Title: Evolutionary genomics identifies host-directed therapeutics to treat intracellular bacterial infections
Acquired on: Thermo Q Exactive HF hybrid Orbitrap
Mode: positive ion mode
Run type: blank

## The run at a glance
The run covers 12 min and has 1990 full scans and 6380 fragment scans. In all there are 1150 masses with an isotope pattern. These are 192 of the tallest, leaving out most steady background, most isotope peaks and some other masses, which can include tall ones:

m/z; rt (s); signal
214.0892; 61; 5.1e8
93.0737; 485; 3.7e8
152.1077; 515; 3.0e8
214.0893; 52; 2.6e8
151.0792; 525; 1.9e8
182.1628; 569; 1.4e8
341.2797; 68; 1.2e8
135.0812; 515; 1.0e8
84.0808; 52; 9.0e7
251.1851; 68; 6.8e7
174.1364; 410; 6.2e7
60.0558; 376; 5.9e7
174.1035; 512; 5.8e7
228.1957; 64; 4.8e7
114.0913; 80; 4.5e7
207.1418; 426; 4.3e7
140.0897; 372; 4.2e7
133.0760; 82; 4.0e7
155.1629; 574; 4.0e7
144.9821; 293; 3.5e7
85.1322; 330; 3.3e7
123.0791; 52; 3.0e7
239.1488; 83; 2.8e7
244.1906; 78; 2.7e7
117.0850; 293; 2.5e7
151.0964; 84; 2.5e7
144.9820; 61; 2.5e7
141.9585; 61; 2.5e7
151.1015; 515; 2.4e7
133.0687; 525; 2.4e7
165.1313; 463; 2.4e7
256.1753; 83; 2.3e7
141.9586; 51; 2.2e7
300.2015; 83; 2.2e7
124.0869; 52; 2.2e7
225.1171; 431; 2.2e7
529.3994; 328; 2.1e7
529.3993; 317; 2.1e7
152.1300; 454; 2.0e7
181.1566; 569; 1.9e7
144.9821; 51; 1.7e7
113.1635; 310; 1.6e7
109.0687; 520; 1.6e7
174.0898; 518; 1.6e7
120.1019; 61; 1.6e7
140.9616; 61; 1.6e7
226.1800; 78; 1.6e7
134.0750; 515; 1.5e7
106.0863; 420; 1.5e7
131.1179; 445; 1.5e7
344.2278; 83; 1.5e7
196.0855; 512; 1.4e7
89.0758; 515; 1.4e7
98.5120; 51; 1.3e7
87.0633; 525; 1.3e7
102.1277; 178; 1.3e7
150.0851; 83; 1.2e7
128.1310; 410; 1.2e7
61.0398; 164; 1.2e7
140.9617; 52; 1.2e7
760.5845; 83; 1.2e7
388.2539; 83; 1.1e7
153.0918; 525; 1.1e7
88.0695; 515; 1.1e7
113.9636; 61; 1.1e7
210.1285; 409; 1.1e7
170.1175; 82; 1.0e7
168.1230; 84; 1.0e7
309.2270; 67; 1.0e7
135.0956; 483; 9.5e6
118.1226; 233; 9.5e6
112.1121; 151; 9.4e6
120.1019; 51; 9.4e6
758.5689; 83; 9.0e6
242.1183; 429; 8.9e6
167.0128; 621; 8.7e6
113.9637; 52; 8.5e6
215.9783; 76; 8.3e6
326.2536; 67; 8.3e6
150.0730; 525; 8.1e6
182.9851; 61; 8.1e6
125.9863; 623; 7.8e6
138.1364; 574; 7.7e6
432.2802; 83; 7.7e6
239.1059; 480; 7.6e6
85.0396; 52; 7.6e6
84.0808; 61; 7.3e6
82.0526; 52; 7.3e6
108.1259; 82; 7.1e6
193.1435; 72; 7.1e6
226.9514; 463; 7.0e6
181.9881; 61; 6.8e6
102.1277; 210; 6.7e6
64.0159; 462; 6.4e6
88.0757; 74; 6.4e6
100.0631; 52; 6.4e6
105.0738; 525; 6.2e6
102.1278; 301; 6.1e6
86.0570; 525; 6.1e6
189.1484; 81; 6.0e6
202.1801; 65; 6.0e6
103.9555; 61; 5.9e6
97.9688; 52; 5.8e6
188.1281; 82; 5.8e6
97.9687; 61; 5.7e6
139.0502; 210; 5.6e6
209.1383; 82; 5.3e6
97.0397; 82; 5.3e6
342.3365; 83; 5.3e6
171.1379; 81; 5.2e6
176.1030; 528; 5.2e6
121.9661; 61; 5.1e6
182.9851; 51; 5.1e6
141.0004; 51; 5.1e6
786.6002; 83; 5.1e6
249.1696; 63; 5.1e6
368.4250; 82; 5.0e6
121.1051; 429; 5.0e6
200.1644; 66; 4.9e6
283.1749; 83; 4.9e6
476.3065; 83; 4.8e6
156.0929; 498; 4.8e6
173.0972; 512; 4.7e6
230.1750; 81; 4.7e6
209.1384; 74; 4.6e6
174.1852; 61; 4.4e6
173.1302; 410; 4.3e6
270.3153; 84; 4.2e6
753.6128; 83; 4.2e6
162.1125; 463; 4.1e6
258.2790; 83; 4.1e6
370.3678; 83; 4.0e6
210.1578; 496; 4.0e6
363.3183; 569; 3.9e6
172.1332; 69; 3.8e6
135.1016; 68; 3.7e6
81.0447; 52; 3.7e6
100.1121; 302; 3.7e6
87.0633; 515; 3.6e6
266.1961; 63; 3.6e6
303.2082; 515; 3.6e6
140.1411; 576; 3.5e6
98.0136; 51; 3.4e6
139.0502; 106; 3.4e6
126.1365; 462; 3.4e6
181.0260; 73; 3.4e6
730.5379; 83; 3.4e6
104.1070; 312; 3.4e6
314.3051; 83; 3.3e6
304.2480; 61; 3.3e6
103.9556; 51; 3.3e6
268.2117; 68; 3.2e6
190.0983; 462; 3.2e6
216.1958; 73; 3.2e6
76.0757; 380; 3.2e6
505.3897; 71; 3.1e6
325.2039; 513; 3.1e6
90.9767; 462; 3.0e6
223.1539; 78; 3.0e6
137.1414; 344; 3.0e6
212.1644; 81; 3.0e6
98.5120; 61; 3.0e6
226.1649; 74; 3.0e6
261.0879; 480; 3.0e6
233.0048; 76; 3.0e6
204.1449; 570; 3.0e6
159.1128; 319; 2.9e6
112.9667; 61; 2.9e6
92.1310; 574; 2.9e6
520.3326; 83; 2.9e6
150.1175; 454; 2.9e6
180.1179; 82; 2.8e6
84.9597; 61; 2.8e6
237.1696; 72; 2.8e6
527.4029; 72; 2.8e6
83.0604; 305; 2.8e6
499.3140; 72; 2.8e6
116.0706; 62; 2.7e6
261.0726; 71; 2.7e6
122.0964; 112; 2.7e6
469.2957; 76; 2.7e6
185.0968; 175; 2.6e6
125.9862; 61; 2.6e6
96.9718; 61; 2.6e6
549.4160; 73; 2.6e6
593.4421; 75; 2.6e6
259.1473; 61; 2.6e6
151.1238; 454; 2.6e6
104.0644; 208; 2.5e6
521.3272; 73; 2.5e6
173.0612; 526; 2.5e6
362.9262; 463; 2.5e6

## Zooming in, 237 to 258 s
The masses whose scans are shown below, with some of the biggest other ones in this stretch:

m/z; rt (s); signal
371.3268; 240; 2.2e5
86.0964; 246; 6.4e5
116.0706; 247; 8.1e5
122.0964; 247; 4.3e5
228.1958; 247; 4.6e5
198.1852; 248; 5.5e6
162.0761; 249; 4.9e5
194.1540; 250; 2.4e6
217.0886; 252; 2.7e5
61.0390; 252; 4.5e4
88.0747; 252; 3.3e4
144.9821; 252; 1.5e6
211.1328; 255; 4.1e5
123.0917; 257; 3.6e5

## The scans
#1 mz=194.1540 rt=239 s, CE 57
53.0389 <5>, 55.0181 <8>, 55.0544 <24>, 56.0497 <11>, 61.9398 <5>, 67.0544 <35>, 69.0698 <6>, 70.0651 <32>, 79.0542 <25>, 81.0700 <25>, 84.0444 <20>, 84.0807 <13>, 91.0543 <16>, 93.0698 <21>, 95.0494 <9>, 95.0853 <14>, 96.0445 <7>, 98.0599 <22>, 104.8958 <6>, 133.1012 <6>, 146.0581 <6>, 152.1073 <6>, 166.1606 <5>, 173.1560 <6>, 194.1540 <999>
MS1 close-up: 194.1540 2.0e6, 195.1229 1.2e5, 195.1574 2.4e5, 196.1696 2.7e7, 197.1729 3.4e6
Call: Ion C12H20NO+, likely [M+H]+ of C12H19NO; structure open. Estimated probability 0.85.
Possible structures for C12H19NO [M+H]+ (probability): 1-azatricyclo[7.3.1.05,13]tridecan-2-one, O=C1CCC2CCCC3CCCN1C32 0.15; 4-methyl-9-azatricyclo[7.3.0.03,5]dodecan-8-one, CC1C2CCC(=O)N3CCCC3CC12 0.06; C=CCC1CCCC(=O)N2CCCC12 0.05; not listed 0.74
Assigned peaks: 194.1540 C12H20NO+ (precursor); 152.1073 C9H14NO+ (loss of C3H6); 133.1012 C10H13+ (loss of C2H7NO); 98.0599 C5H8NO+ (loss of C7H12); 96.0445 C5H6NO+ (loss of C7H14); 95.0853 C7H11+ (loss of C5H9NO); 95.0494 C6H7O+ (loss of C6H13N); 93.0698 C7H9+; 91.0543 C7H7+; 84.0807 C5H10N+; 84.0444 C4H6NO+; 81.0700 C6H9+; 79.0542 C6H7+; 70.0651 C4H8N+; 69.0698 C5H9+; 67.0544 C5H7+; 56.0497 C3H6N+; 55.0544 C4H7+; 55.0181 C3H3O+; 53.0389 C4H5+

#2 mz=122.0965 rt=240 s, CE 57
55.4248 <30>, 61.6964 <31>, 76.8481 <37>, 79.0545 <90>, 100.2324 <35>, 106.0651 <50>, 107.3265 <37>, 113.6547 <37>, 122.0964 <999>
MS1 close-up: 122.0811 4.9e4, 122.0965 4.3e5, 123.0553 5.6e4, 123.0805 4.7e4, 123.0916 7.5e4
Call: Ion formula C8H12N+; adduct and structure open. This scan alone may not settle the call.

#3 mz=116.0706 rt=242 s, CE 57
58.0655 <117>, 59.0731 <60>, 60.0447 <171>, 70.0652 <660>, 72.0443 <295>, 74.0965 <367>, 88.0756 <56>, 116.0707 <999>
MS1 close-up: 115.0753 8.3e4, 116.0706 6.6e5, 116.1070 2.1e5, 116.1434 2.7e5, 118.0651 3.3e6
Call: [M+H]+ of C5H9NO2; a weak lead is Proline, O=C(O)C1CCCN1 or something close to it. Estimated probability 0.53. Likely class: Carboxylic acids and derivatives.
Possible structures for C5H9NO2 [M+H]+ (probability): Proline, O=C(O)C1CCCN1 0.37; not listed 0.63
Assigned peaks: 116.0707 C5H10NO2+ (precursor); 88.0756 C4H10NO+ (loss of CO); 72.0443 C3H6NO+ (loss of C2H4O); 70.0652 C4H8N+ (loss of CH2O2); 60.0447 C2H6NO+ (loss of C3H4O); 58.0655 C3H8N+ (loss of C2H2O2)

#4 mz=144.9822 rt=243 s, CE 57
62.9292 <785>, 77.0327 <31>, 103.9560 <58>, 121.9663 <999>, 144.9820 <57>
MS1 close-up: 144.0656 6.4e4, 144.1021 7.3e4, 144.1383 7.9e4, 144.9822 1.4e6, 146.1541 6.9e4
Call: Reads as inorganic or metal-containing ion. Estimated probability 0.80.

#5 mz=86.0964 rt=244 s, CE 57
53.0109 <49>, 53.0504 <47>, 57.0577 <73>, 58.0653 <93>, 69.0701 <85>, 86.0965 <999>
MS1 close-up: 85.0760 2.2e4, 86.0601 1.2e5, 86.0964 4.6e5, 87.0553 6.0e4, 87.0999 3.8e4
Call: Ion formula C5H12N+; adduct and structure open. Estimated probability 0.99.
Assigned peaks: 86.0965 C5H12N+ (precursor); 69.0701 C5H9+ (loss of NH3); 58.0653 C3H8N+ (loss of C2H4)

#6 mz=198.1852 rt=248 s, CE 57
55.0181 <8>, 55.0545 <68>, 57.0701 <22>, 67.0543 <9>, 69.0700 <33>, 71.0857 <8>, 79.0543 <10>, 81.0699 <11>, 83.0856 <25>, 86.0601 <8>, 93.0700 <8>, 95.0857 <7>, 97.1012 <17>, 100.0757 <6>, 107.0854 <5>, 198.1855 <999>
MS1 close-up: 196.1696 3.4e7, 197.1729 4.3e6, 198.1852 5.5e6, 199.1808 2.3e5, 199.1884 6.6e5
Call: Ion formula C12H24NO+; adduct and structure open. Estimated probability 1.00.
Possible structures (probability): Azacyclotridecan-2-one, O=C1CCCCCCCCCCCN1 as [M+H]+ 0.46; 5-aminododecanoic acid, CCCCCCCC(N)CCCC(=O)O as [M+H-H2O]+ 0.03; not listed 0.51
Assigned peaks: 198.1855 C12H24NO+ (precursor); 107.0854 C8H11+; 100.0757 C5H10NO+ (loss of C7H14); 97.1012 C7H13+; 95.0857 C7H11+; 93.0700 C7H9+; 86.0601 C4H8NO+; 83.0856 C6H11+; 81.0699 C6H9+; 79.0543 C6H7+; 71.0857 C5H11+; 69.0700 C5H9+; 67.0543 C5H7+; 57.0701 C4H9+; 55.0545 C4H7+; 55.0181 C3H3O+

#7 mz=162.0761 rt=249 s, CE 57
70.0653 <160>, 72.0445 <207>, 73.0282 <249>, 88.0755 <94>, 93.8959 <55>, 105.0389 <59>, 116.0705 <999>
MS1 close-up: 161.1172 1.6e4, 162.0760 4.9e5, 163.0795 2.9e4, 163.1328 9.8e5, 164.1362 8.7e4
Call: Ion C6H12NO4+, likely [M+H]+ of C6H11NO4; structure open. Estimated probability 0.90. Likely class: Carboxylic acids and derivatives.
Assigned peaks: 116.0705 C5H10NO2+ (loss of CH2O2); 88.0755 C4H10NO+ (loss of C2H2O3); 73.0282 C3H5O2+ (loss of C3H7NO2); 72.0445 C3H6NO+ (loss of C3H6O3); 70.0653 C4H8N+ (loss of C2H4O4)

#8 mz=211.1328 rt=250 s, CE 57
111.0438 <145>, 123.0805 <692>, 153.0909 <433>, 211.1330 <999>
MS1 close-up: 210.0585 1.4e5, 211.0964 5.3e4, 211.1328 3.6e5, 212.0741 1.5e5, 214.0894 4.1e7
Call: Ion formula C12H19O3+; adduct and structure open. Estimated probability 0.99.
Assigned peaks: 211.1330 C12H19O3+ (precursor); 153.0909 C9H13O2+ (loss of C3H6O); 123.0805 C8H11O+ (loss of C4H8O2); 111.0438 C6H7O2+

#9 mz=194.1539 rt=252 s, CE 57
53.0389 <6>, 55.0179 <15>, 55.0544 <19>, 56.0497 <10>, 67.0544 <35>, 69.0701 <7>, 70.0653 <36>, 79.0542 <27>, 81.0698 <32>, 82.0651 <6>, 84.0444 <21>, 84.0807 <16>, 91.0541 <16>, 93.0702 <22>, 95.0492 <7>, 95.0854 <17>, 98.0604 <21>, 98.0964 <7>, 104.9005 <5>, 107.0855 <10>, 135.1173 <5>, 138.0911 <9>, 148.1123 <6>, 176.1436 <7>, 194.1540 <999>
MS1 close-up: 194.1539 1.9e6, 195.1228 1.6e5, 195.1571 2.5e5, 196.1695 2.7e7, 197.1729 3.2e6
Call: Ion C12H20NO+, likely [M+H]+ of C12H19NO; structure open. Estimated probability 0.86.
Possible structures for C12H19NO [M+H]+ (probability): 1-azatricyclo[7.3.1.05,13]tridecan-2-one, O=C1CCC2CCCC3CCCN1C32 0.15; 4-methyl-9-azatricyclo[7.3.0.03,5]dodecan-8-one, CC1C2CCC(=O)N3CCCC3CC12 0.06; C=CCC1CCCC(=O)N2CCCC12 0.05; not listed 0.74
Assigned peaks: 194.1540 C12H20NO+ (precursor); 176.1436 C12H18N+ (loss of H2O); 148.1123 C10H14N+ (loss of C2H6O); 138.0911 C8H12NO+ (loss of C4H8); 135.1173 C10H15+ (loss of C2H5NO); 107.0855 C8H11+ (loss of C4H9NO); 98.0964 C6H12N+ (loss of C6H8O); 98.0604 C5H8NO+ (loss of C7H12); 95.0854 C7H11+ (loss of C5H9NO); 95.0492 C6H7O+ (loss of C6H13N); 93.0702 C7H9+; 91.0541 C7H7+; 84.0807 C5H10N+; 84.0444 C4H6NO+; 82.0651 C5H8N+; 81.0698 C6H9+; 79.0542 C6H7+; 70.0653 C4H8N+; 69.0701 C5H9+; 67.0544 C5H7+; 56.0497 C3H6N+; 55.0544 C4H7+; 55.0179 C3H3O+; 53.0389 C4H5+

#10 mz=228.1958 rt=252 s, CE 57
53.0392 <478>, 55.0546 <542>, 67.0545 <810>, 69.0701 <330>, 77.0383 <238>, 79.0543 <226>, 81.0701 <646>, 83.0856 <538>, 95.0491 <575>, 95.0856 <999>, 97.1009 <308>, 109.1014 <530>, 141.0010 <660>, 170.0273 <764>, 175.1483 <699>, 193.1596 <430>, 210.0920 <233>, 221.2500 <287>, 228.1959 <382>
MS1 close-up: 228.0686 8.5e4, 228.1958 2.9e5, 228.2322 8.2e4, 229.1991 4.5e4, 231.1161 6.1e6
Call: Ion formula C13H26NO2+; adduct and structure open. Estimated probability 1.00.
Assigned peaks: 228.1959 C13H26NO2+ (precursor); 193.1596 C13H21O+ (loss of H2O + NH3); 175.1483 C13H19+ (loss of 2 H2O + NH3); 109.1014 C8H13+; 97.1009 C7H13+; 95.0856 C7H11+; 95.0491 C6H7O+; 83.0856 C6H11+; 81.0701 C6H9+; 79.0543 C6H7+; 77.0383 C6H5+; 69.0701 C5H9+; 67.0545 C5H7+; 55.0546 C4H7+; 53.0392 C4H5+

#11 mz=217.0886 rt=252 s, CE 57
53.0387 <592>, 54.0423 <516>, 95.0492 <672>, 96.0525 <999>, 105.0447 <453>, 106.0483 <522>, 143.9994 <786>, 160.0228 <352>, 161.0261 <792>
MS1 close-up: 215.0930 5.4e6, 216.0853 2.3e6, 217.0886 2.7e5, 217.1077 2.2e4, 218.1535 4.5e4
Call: Likely magnesium adduct ion: MgC4H16N3O4Na+. Estimated probability 0.55.

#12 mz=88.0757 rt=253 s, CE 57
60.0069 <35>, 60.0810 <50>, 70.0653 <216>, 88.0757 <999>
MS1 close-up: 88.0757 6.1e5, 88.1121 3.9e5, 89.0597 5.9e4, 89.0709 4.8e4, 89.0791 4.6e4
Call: Ion C4H10NO+, likely [M+H]+ of C4H9NO; structure open. Estimated probability 0.97.
Possible structures for C4H9NO [M+H]+ (probability): Morpholine, C1COCCN1 0.26; 2-(1-Aziridinyl)ethanol, OCCN1CC1 0.11; not listed 0.63
Assigned peaks: 88.0757 C4H10NO+ (precursor); 70.0653 C4H8N+ (loss of H2O); 60.0810 C3H10N+ (loss of CO)

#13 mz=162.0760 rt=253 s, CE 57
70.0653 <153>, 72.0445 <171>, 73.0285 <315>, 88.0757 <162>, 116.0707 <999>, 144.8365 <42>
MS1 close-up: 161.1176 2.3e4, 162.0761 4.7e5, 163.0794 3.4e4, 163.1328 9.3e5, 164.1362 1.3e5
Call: Ion C6H12NO4+, likely [M+H]+ of C6H11NO4; structure open. Estimated probability 0.90. Likely class: Carboxylic acids and derivatives.
Assigned peaks: 116.0707 C5H10NO2+ (loss of CH2O2); 88.0757 C4H10NO+ (loss of C2H2O3); 73.0285 C3H5O2+ (loss of C3H7NO2); 72.0445 C3H6NO+ (loss of C3H6O3); 70.0653 C4H8N+ (loss of C2H4O4)

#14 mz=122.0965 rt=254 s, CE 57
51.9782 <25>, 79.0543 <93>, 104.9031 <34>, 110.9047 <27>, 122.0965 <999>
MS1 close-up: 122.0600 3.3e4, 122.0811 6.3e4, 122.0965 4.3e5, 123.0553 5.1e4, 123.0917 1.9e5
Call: Ion formula C8H12N+; adduct and structure open. Estimated probability 1.00.
Assigned peaks: 122.0965 C8H12N+ (precursor); 79.0543 C6H7+ (loss of C2H5N)

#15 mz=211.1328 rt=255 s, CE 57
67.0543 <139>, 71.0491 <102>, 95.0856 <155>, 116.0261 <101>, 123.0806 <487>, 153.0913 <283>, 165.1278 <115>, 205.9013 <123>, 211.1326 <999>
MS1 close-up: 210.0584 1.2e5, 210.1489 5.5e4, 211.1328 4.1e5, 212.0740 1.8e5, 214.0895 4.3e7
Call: Ion formula C12H19O3+; adduct and structure open. Estimated probability 0.99.
Assigned peaks: 211.1326 C12H19O3+ (precursor); 165.1278 C11H17O+ (loss of CH2O2); 153.0913 C9H13O2+ (loss of C3H6O); 123.0806 C8H11O+ (loss of C4H8O2); 95.0856 C7H11+; 71.0491 C4H7O+; 67.0543 C5H7+

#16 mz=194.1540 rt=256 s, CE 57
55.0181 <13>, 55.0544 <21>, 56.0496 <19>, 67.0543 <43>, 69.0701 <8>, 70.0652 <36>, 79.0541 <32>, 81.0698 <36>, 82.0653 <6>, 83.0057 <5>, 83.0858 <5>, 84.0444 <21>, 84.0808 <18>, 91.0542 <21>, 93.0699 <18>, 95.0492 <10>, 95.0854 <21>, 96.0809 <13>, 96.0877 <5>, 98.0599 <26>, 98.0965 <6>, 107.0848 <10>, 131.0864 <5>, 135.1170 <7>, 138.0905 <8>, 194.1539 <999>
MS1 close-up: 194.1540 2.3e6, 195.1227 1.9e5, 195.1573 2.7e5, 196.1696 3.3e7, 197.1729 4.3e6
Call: Ion C12H20NO+, likely [M+H]+ of C12H19NO; structure open. Estimated probability 0.86.
Possible structures for C12H19NO [M+H]+ (probability): 1-azatricyclo[7.3.1.05,13]tridecan-2-one, O=C1CCC2CCCC3CCCN1C32 0.15; 4-methyl-9-azatricyclo[7.3.0.03,5]dodecan-8-one, CC1C2CCC(=O)N3CCCC3CC12 0.06; C=CCC1CCCC(=O)N2CCCC12 0.05; not listed 0.74
Assigned peaks: 194.1539 C12H20NO+ (precursor); 138.0905 C8H12NO+ (loss of C4H8); 135.1170 C10H15+ (loss of C2H5NO); 131.0864 C10H11+; 107.0848 C8H11+ (loss of C4H9NO); 98.0965 C6H12N+ (loss of C6H8O); 98.0599 C5H8NO+ (loss of C7H12); 96.0809 C6H10N+ (loss of C6H10O); 95.0854 C7H11+ (loss of C5H9NO); 95.0492 C6H7O+ (loss of C6H13N); 93.0699 C7H9+; 91.0542 C7H7+; 84.0808 C5H10N+; 84.0444 C4H6NO+; 83.0858 C6H11+; 82.0653 C5H8N+; 81.0698 C6H9+; 79.0541 C6H7+; 70.0652 C4H8N+; 69.0701 C5H9+; 67.0543 C5H7+; 56.0496 C3H6N+; 55.0544 C4H7+; 55.0181 C3H3O+

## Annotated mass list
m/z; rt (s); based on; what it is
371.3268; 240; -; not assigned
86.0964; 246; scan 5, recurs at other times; C5H12N+ (perhaps background, or a peak's tail)
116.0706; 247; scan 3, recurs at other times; tentatively Proline or an isomer, C5H9NO2 [M+H]+ (perhaps background, or a peak's tail)
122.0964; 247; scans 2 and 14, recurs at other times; probably C8H12N+ (perhaps background, or a peak's tail)
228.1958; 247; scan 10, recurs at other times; C13H26NO2+ (perhaps background, or a peak's tail)
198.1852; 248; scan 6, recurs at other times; C12H24NO+ (perhaps background, or a peak's tail)
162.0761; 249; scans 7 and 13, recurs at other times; probably C6H11NO4 [M+H]+ (perhaps background, or a peak's tail)
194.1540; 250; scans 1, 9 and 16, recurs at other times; probably C12H19NO [M+H]+ (perhaps background, or a peak's tail)
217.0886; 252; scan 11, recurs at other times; probably a magnesium adduct ion (perhaps background, or a peak's tail)
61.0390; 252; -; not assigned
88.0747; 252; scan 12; probably C4H9NO [M+H]+
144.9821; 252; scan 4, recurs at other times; probably an inorganic or metal-containing ion (perhaps background, or a peak's tail)
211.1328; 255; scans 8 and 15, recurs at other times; C12H19O3+ (perhaps background, or a peak's tail)
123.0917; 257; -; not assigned